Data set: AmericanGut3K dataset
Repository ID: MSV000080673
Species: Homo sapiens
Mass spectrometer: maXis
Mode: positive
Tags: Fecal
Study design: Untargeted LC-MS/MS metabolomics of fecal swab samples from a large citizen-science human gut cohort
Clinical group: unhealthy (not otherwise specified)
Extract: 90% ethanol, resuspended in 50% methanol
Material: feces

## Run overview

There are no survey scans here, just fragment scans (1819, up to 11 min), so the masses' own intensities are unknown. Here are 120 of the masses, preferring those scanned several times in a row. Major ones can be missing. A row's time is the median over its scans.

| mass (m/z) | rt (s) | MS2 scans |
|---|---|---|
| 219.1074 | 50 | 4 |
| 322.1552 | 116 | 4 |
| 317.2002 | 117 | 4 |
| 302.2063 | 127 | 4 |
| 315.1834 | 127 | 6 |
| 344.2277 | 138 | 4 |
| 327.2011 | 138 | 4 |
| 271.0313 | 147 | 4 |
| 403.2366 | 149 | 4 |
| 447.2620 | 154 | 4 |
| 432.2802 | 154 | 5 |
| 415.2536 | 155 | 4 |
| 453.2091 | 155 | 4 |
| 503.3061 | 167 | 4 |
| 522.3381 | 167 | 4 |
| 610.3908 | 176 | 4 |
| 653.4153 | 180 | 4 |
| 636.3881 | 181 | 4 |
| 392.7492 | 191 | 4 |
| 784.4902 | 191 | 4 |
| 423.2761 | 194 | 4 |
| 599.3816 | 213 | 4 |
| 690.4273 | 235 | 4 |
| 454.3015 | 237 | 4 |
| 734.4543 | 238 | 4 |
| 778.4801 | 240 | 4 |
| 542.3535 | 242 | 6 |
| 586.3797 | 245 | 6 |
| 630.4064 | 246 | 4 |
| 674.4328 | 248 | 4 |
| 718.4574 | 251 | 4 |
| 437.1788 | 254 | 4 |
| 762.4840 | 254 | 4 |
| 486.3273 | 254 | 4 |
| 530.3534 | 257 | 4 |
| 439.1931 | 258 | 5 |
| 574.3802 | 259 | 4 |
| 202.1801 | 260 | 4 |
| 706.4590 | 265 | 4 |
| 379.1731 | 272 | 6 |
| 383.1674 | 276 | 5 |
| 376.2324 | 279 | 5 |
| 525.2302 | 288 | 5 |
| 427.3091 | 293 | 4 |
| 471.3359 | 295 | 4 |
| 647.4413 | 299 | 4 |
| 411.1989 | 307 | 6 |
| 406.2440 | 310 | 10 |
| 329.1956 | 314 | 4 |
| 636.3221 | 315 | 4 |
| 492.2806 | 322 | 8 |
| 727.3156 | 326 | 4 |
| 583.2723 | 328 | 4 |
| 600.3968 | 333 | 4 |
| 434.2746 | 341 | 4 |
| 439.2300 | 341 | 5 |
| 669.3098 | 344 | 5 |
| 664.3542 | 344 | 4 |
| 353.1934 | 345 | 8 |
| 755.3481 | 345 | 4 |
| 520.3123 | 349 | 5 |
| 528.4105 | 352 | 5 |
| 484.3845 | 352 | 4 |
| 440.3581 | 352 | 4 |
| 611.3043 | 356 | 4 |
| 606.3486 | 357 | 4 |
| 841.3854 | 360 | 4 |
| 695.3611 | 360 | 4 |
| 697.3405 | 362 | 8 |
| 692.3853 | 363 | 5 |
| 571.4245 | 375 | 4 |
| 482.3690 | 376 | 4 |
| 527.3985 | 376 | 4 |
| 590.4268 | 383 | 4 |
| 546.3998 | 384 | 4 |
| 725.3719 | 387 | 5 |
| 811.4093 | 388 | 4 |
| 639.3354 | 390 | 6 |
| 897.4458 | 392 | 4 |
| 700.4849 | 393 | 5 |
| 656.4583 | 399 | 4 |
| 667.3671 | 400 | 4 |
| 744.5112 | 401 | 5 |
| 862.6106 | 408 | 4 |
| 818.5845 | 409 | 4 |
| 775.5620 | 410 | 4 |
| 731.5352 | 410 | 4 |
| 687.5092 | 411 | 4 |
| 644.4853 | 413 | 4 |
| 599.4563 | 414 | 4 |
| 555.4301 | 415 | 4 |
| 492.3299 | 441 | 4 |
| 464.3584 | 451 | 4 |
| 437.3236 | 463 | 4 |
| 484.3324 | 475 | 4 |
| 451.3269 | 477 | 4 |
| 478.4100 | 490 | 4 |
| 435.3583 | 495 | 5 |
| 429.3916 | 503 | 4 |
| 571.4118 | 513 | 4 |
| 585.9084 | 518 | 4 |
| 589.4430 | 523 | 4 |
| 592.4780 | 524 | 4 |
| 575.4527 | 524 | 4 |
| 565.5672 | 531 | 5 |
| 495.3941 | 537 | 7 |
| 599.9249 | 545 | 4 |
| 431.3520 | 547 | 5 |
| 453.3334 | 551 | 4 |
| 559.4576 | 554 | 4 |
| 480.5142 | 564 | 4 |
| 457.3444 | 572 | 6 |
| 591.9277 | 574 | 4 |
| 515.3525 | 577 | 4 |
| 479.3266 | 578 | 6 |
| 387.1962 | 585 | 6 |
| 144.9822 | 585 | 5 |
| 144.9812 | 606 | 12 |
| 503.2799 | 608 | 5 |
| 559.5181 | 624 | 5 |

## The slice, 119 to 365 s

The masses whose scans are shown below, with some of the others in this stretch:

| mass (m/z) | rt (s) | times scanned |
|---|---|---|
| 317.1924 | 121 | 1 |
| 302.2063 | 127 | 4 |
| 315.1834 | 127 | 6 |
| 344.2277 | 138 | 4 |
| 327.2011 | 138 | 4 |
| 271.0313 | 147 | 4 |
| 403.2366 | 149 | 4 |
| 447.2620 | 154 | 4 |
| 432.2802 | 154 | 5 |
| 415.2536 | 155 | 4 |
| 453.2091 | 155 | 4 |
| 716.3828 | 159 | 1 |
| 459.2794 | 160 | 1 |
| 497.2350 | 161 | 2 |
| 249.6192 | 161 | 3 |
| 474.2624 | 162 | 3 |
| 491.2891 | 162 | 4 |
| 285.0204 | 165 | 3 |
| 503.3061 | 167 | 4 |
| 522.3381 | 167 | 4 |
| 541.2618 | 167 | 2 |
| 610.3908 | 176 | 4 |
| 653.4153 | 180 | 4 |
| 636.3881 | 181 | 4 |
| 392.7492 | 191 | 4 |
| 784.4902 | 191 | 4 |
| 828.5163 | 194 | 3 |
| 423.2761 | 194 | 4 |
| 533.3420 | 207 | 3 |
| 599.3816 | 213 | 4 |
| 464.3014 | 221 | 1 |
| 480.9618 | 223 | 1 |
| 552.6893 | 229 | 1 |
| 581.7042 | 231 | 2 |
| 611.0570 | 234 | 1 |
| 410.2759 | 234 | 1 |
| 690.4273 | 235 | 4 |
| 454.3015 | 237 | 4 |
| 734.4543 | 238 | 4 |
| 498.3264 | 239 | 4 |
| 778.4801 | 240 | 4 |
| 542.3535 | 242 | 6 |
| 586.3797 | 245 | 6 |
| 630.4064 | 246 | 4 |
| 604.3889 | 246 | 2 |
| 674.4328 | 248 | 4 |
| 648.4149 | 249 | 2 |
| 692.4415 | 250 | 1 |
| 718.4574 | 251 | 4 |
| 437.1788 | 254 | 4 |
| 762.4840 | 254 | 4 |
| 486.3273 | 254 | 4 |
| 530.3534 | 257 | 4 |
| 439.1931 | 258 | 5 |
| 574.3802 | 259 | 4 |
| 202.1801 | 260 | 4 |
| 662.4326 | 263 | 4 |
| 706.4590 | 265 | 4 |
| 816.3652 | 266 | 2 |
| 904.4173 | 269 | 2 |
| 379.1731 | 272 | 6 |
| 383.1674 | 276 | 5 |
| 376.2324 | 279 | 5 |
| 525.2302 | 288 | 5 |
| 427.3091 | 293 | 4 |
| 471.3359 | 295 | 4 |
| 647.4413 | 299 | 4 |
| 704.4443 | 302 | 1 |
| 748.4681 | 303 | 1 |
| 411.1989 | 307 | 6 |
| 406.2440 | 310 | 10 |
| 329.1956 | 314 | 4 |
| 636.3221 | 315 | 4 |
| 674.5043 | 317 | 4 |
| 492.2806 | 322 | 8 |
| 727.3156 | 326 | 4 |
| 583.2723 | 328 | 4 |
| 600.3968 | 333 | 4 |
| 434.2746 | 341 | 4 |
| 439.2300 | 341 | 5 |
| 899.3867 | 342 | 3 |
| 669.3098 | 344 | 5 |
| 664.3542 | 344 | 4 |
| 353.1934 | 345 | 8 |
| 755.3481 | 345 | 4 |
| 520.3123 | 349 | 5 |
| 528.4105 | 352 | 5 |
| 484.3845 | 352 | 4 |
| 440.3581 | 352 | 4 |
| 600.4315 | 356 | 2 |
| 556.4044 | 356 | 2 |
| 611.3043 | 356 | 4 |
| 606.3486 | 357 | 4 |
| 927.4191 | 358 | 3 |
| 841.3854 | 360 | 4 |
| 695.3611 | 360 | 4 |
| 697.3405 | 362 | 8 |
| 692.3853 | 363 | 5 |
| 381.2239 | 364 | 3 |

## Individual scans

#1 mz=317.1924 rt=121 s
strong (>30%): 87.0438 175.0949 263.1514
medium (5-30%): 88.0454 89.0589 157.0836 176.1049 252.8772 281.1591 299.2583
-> Small ions: 89.0589 C4H9O2+, 87.0438 C4H7O2+. Possible markers: 89.0589 (polyethylene glycol unit).

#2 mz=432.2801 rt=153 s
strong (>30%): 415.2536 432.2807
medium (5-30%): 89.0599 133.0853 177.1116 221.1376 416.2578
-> Likely Nonaethylene glycol, OCCOCCOCCOCCOCCOCCOCCOCCOCCO (C18H38O10, [M+NH4]+). (p = 0.87). Class: Organooxygen compounds.
Fragment ions: 89.0599 = C4H9O2+ from *CCOCCO | 221.1376 = C10H21O5+ from *CCOCCOCCOCCOCCO | 415.2536 = C18H39O10+ loss of NH3 | 432.2807 = C18H42NO10+ precursor
Structure candidates for C18H38O10 [M+NH4]+, most likely first: Nonaethylene glycol, OCCOCCOCCOCCOCCOCCOCCOCCOCCO (0.87) | something else (0.13)

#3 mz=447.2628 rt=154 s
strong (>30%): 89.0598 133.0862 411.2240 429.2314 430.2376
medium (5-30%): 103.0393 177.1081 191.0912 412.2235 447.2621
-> Neutral losses: H2O + NH3 to 412.2235. Small ions: 103.0393 C4H7O3+, 89.0598 C4H9O2+. Possible markers: 89.0598 (polyethylene glycol unit).

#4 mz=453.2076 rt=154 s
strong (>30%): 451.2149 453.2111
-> Elutes with scan 2, and the two masses fit one molecule, C18H38O10, as [M+NH4]+ there and [M+K]+ here. That would make the ion C18H38KO10+.

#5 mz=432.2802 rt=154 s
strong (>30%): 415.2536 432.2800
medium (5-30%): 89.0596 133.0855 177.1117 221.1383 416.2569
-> Likely Nonaethylene glycol, OCCOCCOCCOCCOCCOCCOCCOCCOCCO (C18H38O10, [M+NH4]+). (p = 0.87).
Fragment ions: 89.0596 = C4H9O2+ from *CCOCCO | 221.1383 = C10H21O5+ from *CCOCCOCCOCCOCCO | 415.2536 = C18H39O10+ loss of NH3 | 432.2800 = C18H42NO10+ precursor
Structure candidates for C18H38O10 [M+NH4]+, most likely first: Nonaethylene glycol, OCCOCCOCCOCCOCCOCCOCCOCCOCCO (0.87) | something else (0.13)

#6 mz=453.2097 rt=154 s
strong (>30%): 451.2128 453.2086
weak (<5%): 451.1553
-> Comes out with scan 2, and the two masses fit one molecule, C18H38O10, as [M+NH4]+ there and [M+K]+ here. So this ion is probably C18H38KO10+.

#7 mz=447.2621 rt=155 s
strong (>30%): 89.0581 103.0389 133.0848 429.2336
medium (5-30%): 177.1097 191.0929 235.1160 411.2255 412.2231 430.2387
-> Neutral losses: H2O + NH3 to 412.2231. Small ions: 103.0389 C4H7O3+.

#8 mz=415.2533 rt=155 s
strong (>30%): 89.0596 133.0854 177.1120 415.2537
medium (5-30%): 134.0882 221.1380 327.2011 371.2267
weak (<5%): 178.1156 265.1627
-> Comes out with scan 2, and the two masses fit one molecule, C18H38O10, as [M+NH4]+ there and [M+H]+ here. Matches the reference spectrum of Nonaethylene glycol. Formula C18H38O10, ion [M+H]+, structure OCCOCCOCCOCCOCCOCCOCCOCCOCCO.
Fragment ions: 89.0596 = C4H9O2+ from *CCOCCO | 221.1380 = C10H21O5+ from *CCOCCOCCOCCOCCO | 265.1627 = C12H25O6+ from *CCOCCOCCOCCOCCOCCO | 327.2011 = C14H31O8+ from *OCCOCCOCCOCCOCCOCCOCCO | 371.2267 = C16H35O9+ loss of C2H4O | 415.2537 = C18H39O10+ precursor

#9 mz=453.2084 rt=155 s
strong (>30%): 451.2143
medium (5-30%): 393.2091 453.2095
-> Appears at about the same time as scan 2, and together they fit one molecule, C18H38O10, as [M+NH4]+ there and [M+K]+ here. The ion is then C18H38KO10+.

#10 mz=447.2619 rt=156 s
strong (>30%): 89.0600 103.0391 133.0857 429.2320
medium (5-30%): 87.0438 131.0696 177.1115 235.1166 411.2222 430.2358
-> Small ions: 103.0391 C4H7O3+, 89.0600 C4H9O2+, 87.0438 C4H7O2+. Possible markers: 89.0600 (polyethylene glycol unit).

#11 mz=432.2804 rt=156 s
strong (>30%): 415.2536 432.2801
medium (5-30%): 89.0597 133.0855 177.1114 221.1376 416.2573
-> Likely Nonaethylene glycol, OCCOCCOCCOCCOCCOCCOCCOCCOCCO (C18H38O10, [M+NH4]+). (p = 0.87).
Fragment ions: 89.0597 = C4H9O2+ from *CCOCCO | 221.1376 = C10H21O5+ from *CCOCCOCCOCCOCCO | 415.2536 = C18H39O10+ loss of NH3 | 432.2801 = C18H42NO10+ precursor
Structure candidates for C18H38O10 [M+NH4]+, most likely first: Nonaethylene glycol, OCCOCCOCCOCCOCCOCCOCCOCCOCCO (0.87) | something else (0.13)

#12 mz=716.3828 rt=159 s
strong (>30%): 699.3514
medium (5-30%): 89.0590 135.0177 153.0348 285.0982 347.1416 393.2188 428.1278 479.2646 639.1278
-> Best ion formula, uncertain: C43H50N5O5+. A better scan would help confirm this. (p = 0.80).
Fragment ions: 285.0982 = C14H13N4O3+ | 347.1416 = C26H19O+ | 428.1278 = C29H18NO3+ | 479.2646 = C27H35N4O4+ | 699.3514 = C43H47N4O5+ loss of NH3

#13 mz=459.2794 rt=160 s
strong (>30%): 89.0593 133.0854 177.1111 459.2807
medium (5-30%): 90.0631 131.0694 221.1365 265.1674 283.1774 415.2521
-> Putatively decaethylene glycol (C20H42O11, [M+H]+): OCCOCCOCCOCCOCCOCCOCCOCCOCCOCCO.
Fragment ions: 89.0593 = C4H9O2+ from *CCOCCO | 131.0694 = C6H11O3+ | 221.1365 = C10H21O5+ from *CCOCCOCCOCCOCCO | 415.2521 = C18H39O10+ loss of C2H4O | 459.2807 = C20H43O11+ precursor

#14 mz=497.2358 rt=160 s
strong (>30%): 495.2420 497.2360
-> Elutes with scan 13, and the two masses fit one molecule, C20H42O11, as [M+H]+ there and [M+K]+ here. So this ion is probably C20H42KO11+.

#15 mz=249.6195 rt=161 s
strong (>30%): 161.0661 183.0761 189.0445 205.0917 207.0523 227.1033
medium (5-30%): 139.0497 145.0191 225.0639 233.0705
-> Unassigned.

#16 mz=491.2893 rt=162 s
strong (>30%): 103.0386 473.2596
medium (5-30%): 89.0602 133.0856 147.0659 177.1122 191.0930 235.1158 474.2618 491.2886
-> Best ion formula, uncertain: C28H44O5P+. This spectrum alone may not be enough to confirm it.

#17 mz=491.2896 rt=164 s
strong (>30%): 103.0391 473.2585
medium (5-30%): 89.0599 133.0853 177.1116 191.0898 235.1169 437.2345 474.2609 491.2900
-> Best ion formula, uncertain: C28H44O5P+. This spectrum alone may not be enough to confirm it.

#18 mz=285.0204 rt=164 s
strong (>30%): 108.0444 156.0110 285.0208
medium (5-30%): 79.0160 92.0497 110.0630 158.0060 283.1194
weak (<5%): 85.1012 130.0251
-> Likely Sulfachloropyridazine, Nc1ccc(S(=O)(=O)Nc2ccc(Cl)nn2)cc1 (C10H9ClN4O2S, [M+H]+). (p = 0.88).
Fragment ions: 92.0497 = C6H6N+ from *c1ccc(N)cc1 | 108.0444 = C6H6NO+ loss of C4H4ClN3OS | 156.0110 = C6H6NO2S+ from *S(=O)(=O)c1ccc(N)cc1 | 285.0208 = C10H10ClN4O2S+ precursor
Structure candidates for C10H9ClN4O2S [M+H]+, most likely first: Sulfachloropyridazine, Nc1ccc(S(=O)(=O)Nc2ccc(Cl)nn2)cc1 (0.88) | Sulfaclozine, Nc1ccc(S(=O)(=O)Nc2cncc(Cl)n2)cc1 (0.04) | something else (0.08)

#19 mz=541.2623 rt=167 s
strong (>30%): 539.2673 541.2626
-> Best ion formula, uncertain: C22H46KO12+. Another ion of the same compound would help confirm this.

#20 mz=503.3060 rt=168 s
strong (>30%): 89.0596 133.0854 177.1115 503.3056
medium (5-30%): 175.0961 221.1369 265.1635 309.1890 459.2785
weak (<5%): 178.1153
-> undecaethylene glycol, C22H46O12, [M+H]+, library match (level 2). SMILES OCCOCCOCCOCCOCCOCCOCCOCCOCCOCCOCCO.
Fragment ions: 89.0596 = C4H9O2+ from *CCOCCO | 175.0961 = C8H15O4+ | 221.1369 = C10H21O5+ from *CCOCCOCCOCCOCCO | 265.1635 = C12H25O6+ from *CCOCCOCCOCCOCCOCCO | 503.3056 = C22H47O12+ precursor

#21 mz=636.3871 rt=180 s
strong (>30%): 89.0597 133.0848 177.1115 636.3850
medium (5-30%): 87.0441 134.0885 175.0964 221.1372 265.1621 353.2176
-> Small ions: 89.0597 C4H9O2+, 87.0441 C4H7O2+. Possible markers: 89.0597 (polyethylene glycol unit).

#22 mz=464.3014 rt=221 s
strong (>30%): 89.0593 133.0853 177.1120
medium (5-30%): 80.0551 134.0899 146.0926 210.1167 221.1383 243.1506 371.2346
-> Small ions: 89.0593 C4H9O2+. Possible markers: 89.0593 (polyethylene glycol unit).

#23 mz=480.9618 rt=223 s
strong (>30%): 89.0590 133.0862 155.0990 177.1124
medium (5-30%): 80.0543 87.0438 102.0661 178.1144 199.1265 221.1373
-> Small ions: 89.0590 C4H9O2+, 87.0438 C4H7O2+. Possible markers: 89.0590 (polyethylene glycol unit).

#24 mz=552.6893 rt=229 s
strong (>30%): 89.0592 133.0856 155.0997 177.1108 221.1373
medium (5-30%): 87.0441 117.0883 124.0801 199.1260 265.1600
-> Small ions: 89.0592 C4H9O2+, 87.0441 C4H7O2+. Possible markers: 89.0592 (polyethylene glycol unit).

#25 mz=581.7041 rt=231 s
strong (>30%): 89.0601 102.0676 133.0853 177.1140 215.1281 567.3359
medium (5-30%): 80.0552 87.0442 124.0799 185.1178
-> Small ions: 89.0601 C4H9O2+, 87.0442 C4H7O2+. Possible markers: 89.0601 (polyethylene glycol unit).

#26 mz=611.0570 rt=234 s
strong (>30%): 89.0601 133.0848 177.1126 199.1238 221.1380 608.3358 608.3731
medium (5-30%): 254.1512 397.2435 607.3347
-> Best ion formula, uncertain: C25H23BrF3N4O4S+. A better scan would help confirm this.

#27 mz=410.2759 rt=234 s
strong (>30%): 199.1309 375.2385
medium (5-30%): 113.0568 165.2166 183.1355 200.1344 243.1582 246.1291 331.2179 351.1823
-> Neutral losses: H2O + NH3 to 375.2385.

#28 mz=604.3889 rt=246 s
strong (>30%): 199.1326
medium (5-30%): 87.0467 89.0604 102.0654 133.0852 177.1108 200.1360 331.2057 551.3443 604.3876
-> Best ion formula, uncertain: C27H58NO13+. Another ion of the same compound would help confirm this. (p = 0.53).
Fragment ions: 89.0604 = C4H9O2+ | 199.1326 = C11H19O3+ | 331.2057 = C24H27O+ | 551.3443 = C27H51O11+ loss of 2 H2O + NH3 | 604.3876 = C27H58NO13+ precursor

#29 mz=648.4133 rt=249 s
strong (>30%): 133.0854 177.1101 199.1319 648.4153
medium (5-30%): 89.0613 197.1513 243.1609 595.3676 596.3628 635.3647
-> No annotation.

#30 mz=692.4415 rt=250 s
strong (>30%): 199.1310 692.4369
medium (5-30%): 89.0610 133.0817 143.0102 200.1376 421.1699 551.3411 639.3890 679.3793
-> Best ion formula, uncertain: C31H66NO15+. Another ion of the same compound would help confirm this.

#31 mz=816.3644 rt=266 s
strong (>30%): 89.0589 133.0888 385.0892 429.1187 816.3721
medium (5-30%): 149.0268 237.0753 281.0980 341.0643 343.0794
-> Small ions: 89.0589 C4H9O2+. Possible markers: 89.0589 (polyethylene glycol unit).

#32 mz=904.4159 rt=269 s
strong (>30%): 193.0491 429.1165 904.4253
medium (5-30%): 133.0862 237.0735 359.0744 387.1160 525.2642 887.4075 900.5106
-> No annotation.

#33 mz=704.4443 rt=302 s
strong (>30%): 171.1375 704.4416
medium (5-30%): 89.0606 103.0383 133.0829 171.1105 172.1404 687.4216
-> Ion C32H66NO15+, likely [M+NH4]+ of C32H62O15; structure open. A better scan would help confirm this. (p = 0.89).
Fragment ions: 103.0383 = C4H7O3+ | 171.1375 = C10H19O2+ | 704.4416 = C32H66NO15+ precursor
Structure candidates for C32H62O15 [M+NH4]+, most likely first: CCCCCCCC(=O)OCCOCCOCCOCCOCCOCCOCCOCCOCCOCCOCCOCC(=O)O (0.41) | CCCCC(CC)C(=O)OCCOCCOCCOCCOCCOCCOCCOCCOCCOCCOCCOCC(=O)O (0.16) | something else (0.43)

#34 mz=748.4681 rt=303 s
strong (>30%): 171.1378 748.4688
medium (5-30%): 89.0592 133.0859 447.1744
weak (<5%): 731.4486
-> Best ion formula, uncertain: C34H70NO16+. (p = 0.55).
Fragment ions: 89.0592 = C4H9O2+ | 171.1378 = C10H19O2+

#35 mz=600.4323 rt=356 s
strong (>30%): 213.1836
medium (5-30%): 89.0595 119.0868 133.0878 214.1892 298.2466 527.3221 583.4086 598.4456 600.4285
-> Ion C29H62NO11+, likely [M+NH4]+ of C29H58O11; structure open. A better scan would help confirm this. (p = 0.90).
Fragment ions: 89.0595 = C4H9O2+ | 213.1836 = C13H25O2+ | 600.4285 = C29H62NO11+ precursor
Structure candidates for C29H58O11 [M+NH4]+, most likely first: CCCCCCCCCCC(=O)OCCOCCOCCOCCOCCOCCOCCOCCOCCO (in silico) (0.17) | something else (0.83)

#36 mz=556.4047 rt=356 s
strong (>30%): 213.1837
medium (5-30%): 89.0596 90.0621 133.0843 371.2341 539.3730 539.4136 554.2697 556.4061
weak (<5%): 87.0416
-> Ion C27H58NO10+, likely [M+NH4]+ of C27H54O10; structure open. A better scan would help confirm this. (p = 0.92).
Fragment ions: 89.0596 = C4H9O2+ | 213.1837 = C13H25O2+ | 556.4061 = C27H58NO10+ precursor
Structure candidates for C27H54O10 [M+NH4]+, most likely first: CCCCCCCCCCC(=O)OCCOCCOCCOCCOCCOCCOCCOCCO (in silico) (0.17) | something else (0.83)

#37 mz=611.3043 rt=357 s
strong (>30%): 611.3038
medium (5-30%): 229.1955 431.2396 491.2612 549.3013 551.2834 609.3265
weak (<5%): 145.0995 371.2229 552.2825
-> Best ion formula, uncertain: C29H48NaO12+. A better scan would help confirm this. (p = 0.79).
Fragment ions: 229.1955 = C17H25+ | 431.2396 = C23H36NaO6+ loss of C6H12O6 | 549.3013 = C28H46NaO9+ loss of CH2O3 | 611.3038 = C29H48NaO12+ precursor

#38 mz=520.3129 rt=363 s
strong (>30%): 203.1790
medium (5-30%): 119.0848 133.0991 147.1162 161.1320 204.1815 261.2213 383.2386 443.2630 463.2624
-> Best ion formula, uncertain: C25H46NO10+. (p = 0.70).
Fragment ions: 119.0848 = C9H11+ | 147.1162 = C11H15+ | 161.1320 = C12H17+ | 203.1790 = C15H23+ | 261.2213 = C18H29O+ | 443.2630 = C23H39O8+ loss of C2H7NO2

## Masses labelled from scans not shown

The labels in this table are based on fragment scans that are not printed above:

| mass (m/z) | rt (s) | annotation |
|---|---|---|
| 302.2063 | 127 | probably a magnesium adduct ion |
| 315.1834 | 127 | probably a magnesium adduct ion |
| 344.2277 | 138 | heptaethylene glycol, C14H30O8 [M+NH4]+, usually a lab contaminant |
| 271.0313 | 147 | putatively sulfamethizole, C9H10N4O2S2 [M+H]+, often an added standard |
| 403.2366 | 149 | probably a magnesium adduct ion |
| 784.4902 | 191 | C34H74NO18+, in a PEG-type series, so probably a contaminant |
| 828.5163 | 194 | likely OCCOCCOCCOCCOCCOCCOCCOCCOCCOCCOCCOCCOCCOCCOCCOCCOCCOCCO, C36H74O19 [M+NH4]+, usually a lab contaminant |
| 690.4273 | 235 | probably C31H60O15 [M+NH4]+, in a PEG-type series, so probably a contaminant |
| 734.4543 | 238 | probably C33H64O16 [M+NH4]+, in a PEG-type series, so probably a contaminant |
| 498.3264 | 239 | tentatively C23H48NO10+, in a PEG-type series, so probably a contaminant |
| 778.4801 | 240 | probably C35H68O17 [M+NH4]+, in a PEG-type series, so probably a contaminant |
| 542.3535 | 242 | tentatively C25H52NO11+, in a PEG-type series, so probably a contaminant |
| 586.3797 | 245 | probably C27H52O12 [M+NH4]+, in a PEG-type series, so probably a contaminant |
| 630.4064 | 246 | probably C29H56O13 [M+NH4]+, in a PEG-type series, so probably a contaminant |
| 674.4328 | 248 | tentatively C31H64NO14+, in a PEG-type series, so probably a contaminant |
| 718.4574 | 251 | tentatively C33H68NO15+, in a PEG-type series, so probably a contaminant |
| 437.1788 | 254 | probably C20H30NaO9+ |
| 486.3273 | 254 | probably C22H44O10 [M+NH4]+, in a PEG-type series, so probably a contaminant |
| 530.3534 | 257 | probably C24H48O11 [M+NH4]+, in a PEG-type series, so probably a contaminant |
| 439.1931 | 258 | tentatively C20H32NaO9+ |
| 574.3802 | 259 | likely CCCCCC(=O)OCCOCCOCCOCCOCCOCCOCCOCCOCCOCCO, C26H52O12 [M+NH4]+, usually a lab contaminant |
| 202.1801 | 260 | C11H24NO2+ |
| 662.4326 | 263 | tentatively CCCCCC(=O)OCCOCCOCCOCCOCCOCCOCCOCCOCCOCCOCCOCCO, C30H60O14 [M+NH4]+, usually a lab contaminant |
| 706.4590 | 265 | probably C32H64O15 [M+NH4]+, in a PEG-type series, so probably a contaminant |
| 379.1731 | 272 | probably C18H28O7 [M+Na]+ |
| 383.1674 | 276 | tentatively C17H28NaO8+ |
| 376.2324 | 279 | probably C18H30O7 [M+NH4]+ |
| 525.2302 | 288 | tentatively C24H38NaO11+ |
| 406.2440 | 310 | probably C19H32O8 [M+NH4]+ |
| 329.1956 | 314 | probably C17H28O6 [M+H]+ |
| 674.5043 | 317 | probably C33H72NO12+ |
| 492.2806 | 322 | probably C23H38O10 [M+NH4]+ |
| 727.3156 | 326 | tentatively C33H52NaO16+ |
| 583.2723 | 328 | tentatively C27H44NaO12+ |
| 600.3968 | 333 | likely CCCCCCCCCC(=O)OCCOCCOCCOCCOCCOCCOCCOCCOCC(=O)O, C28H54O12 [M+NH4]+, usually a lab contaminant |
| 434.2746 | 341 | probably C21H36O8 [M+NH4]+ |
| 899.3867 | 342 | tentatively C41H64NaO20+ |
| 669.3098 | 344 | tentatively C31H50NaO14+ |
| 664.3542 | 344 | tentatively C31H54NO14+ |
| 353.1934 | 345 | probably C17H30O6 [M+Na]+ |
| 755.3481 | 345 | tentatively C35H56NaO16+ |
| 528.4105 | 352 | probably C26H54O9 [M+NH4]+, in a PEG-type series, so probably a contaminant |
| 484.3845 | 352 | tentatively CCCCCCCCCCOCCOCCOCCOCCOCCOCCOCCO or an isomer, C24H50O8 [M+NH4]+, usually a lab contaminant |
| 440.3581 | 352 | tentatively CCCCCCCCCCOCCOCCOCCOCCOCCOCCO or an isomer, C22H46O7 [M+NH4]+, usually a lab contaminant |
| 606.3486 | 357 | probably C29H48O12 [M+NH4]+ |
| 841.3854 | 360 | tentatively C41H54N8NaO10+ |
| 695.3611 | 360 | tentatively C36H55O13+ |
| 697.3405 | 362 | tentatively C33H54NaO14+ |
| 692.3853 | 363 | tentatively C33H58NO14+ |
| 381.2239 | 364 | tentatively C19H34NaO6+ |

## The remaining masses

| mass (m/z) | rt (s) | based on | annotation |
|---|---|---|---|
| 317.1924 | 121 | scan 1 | not assigned |
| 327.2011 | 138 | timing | probably [M+H]+ of the molecule that gives 344.2277 (heptaethylene glycol), usually a lab contaminant |
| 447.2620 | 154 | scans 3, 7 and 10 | not assigned |
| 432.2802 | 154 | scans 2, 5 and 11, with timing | probably [M+NH4]+ of the molecule that gives 415.2536 (putatively Nonaethylene glycol), usually a lab contaminant |
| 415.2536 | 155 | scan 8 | putatively Nonaethylene glycol, C18H38O10 [M+H]+, usually a lab contaminant |
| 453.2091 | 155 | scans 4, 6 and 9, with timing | probably [M+K]+ of the molecule that gives 415.2536 (putatively Nonaethylene glycol), usually a lab contaminant |
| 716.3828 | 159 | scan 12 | tentatively C43H50N5O5+ |
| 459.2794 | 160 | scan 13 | putatively decaethylene glycol, C20H42O11 [M+H]+, usually a lab contaminant |
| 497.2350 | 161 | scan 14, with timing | probably [M+K]+ of the molecule that gives 459.2794 (putatively decaethylene glycol), usually a lab contaminant |
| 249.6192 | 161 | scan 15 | not assigned |
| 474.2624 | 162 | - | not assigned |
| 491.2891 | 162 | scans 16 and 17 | tentatively C28H44O5P+ |
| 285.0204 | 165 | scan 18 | likely Sulfachloropyridazine, C10H9ClN4O2S [M+H]+, often an added standard |
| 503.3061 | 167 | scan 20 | putatively undecaethylene glycol, C22H46O12 [M+H]+, usually a lab contaminant |
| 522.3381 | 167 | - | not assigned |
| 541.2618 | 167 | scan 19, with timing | probably [M+K]+ of the molecule that gives 503.3061 (putatively undecaethylene glycol), usually a lab contaminant |
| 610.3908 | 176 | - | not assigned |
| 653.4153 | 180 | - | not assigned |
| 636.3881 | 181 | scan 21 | not assigned |
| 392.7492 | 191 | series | probably an ethoxylated polymer, in a series 44.026 Da apart in neutral mass |
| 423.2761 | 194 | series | probably an ethoxylated polymer, in a series 44.026 Da apart in neutral mass |
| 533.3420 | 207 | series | probably an ethoxylated polymer, in a series 44.026 Da apart in neutral mass |
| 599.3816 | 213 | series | probably an ethoxylated polymer, in a series 44.026 Da apart in neutral mass |
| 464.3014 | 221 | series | probably an ethoxylated polymer, in a series 44.026 Da apart in neutral mass |
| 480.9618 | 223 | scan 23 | not assigned |
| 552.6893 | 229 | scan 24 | not assigned |
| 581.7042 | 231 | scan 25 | not assigned |
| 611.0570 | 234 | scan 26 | tentatively C25H23BrF3N4O4S+ |
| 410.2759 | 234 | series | probably an ethoxylated polymer, in a series 44.026 Da apart in neutral mass |
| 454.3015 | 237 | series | probably an ethoxylated polymer, in a series 44.026 Da apart in neutral mass |
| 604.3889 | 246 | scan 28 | tentatively C27H58NO13+ |
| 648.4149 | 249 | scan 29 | not assigned |
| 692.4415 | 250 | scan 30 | tentatively C31H66NO15+ |
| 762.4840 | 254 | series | probably an ethoxylated polymer, in a series 44.026 Da apart in neutral mass |
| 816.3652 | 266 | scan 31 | not assigned |
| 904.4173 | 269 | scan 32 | not assigned |
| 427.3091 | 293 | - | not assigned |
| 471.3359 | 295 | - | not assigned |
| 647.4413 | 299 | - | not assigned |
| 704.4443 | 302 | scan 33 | probably C32H62O15 [M+NH4]+ |
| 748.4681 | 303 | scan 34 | tentatively C34H70NO16+ |
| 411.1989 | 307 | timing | probably [M+Na]+ of the molecule that gives 406.2440 (C19H32O8) |
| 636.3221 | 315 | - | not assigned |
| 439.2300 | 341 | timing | probably [M+Na]+ of the molecule that gives 434.2746 (C21H36O8) |
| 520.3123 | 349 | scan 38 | tentatively C25H46NO10+ |
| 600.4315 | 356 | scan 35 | probably C29H58O11 [M+NH4]+ |
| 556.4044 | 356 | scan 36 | probably C27H54O10 [M+NH4]+ |
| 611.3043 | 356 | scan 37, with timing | probably [M+Na]+ of the molecule that gives 606.3486 (C29H48O12) |
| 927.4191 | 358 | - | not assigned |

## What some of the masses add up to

- At 138 s, 2 masses probably come from one molecule, heptaethylene glycol (C14H30O8), usually a lab contaminant: 344.2277 [M+NH4]+ and 327.2011 [M+H]+.
- At 155 s, 3 masses probably come from one molecule, putatively Nonaethylene glycol (C18H38O10), usually a lab contaminant: 415.2536 [M+H]+, 432.2802 [M+NH4]+ and 453.2091 [M+K]+.
- At 160 s, 2 masses probably come from one molecule, putatively decaethylene glycol (C20H42O11), usually a lab contaminant: 459.2794 [M+H]+ and 497.2350 [M+K]+.
- At 167 s, 2 masses probably come from one molecule, putatively undecaethylene glycol (C22H46O12), usually a lab contaminant: 503.3061 [M+H]+ and 541.2618 [M+K]+.
- At 310 s, 2 masses probably come from one molecule, C19H32O8: 406.2440 [M+NH4]+ and 411.1989 [M+Na]+.
- At 341 s, 2 masses probably come from one molecule, C21H36O8: 434.2746 [M+NH4]+ and 439.2300 [M+Na]+.
- At 357 s, 2 masses probably come from one molecule, C29H48O12: 606.3486 [M+NH4]+ and 611.3043 [M+Na]+.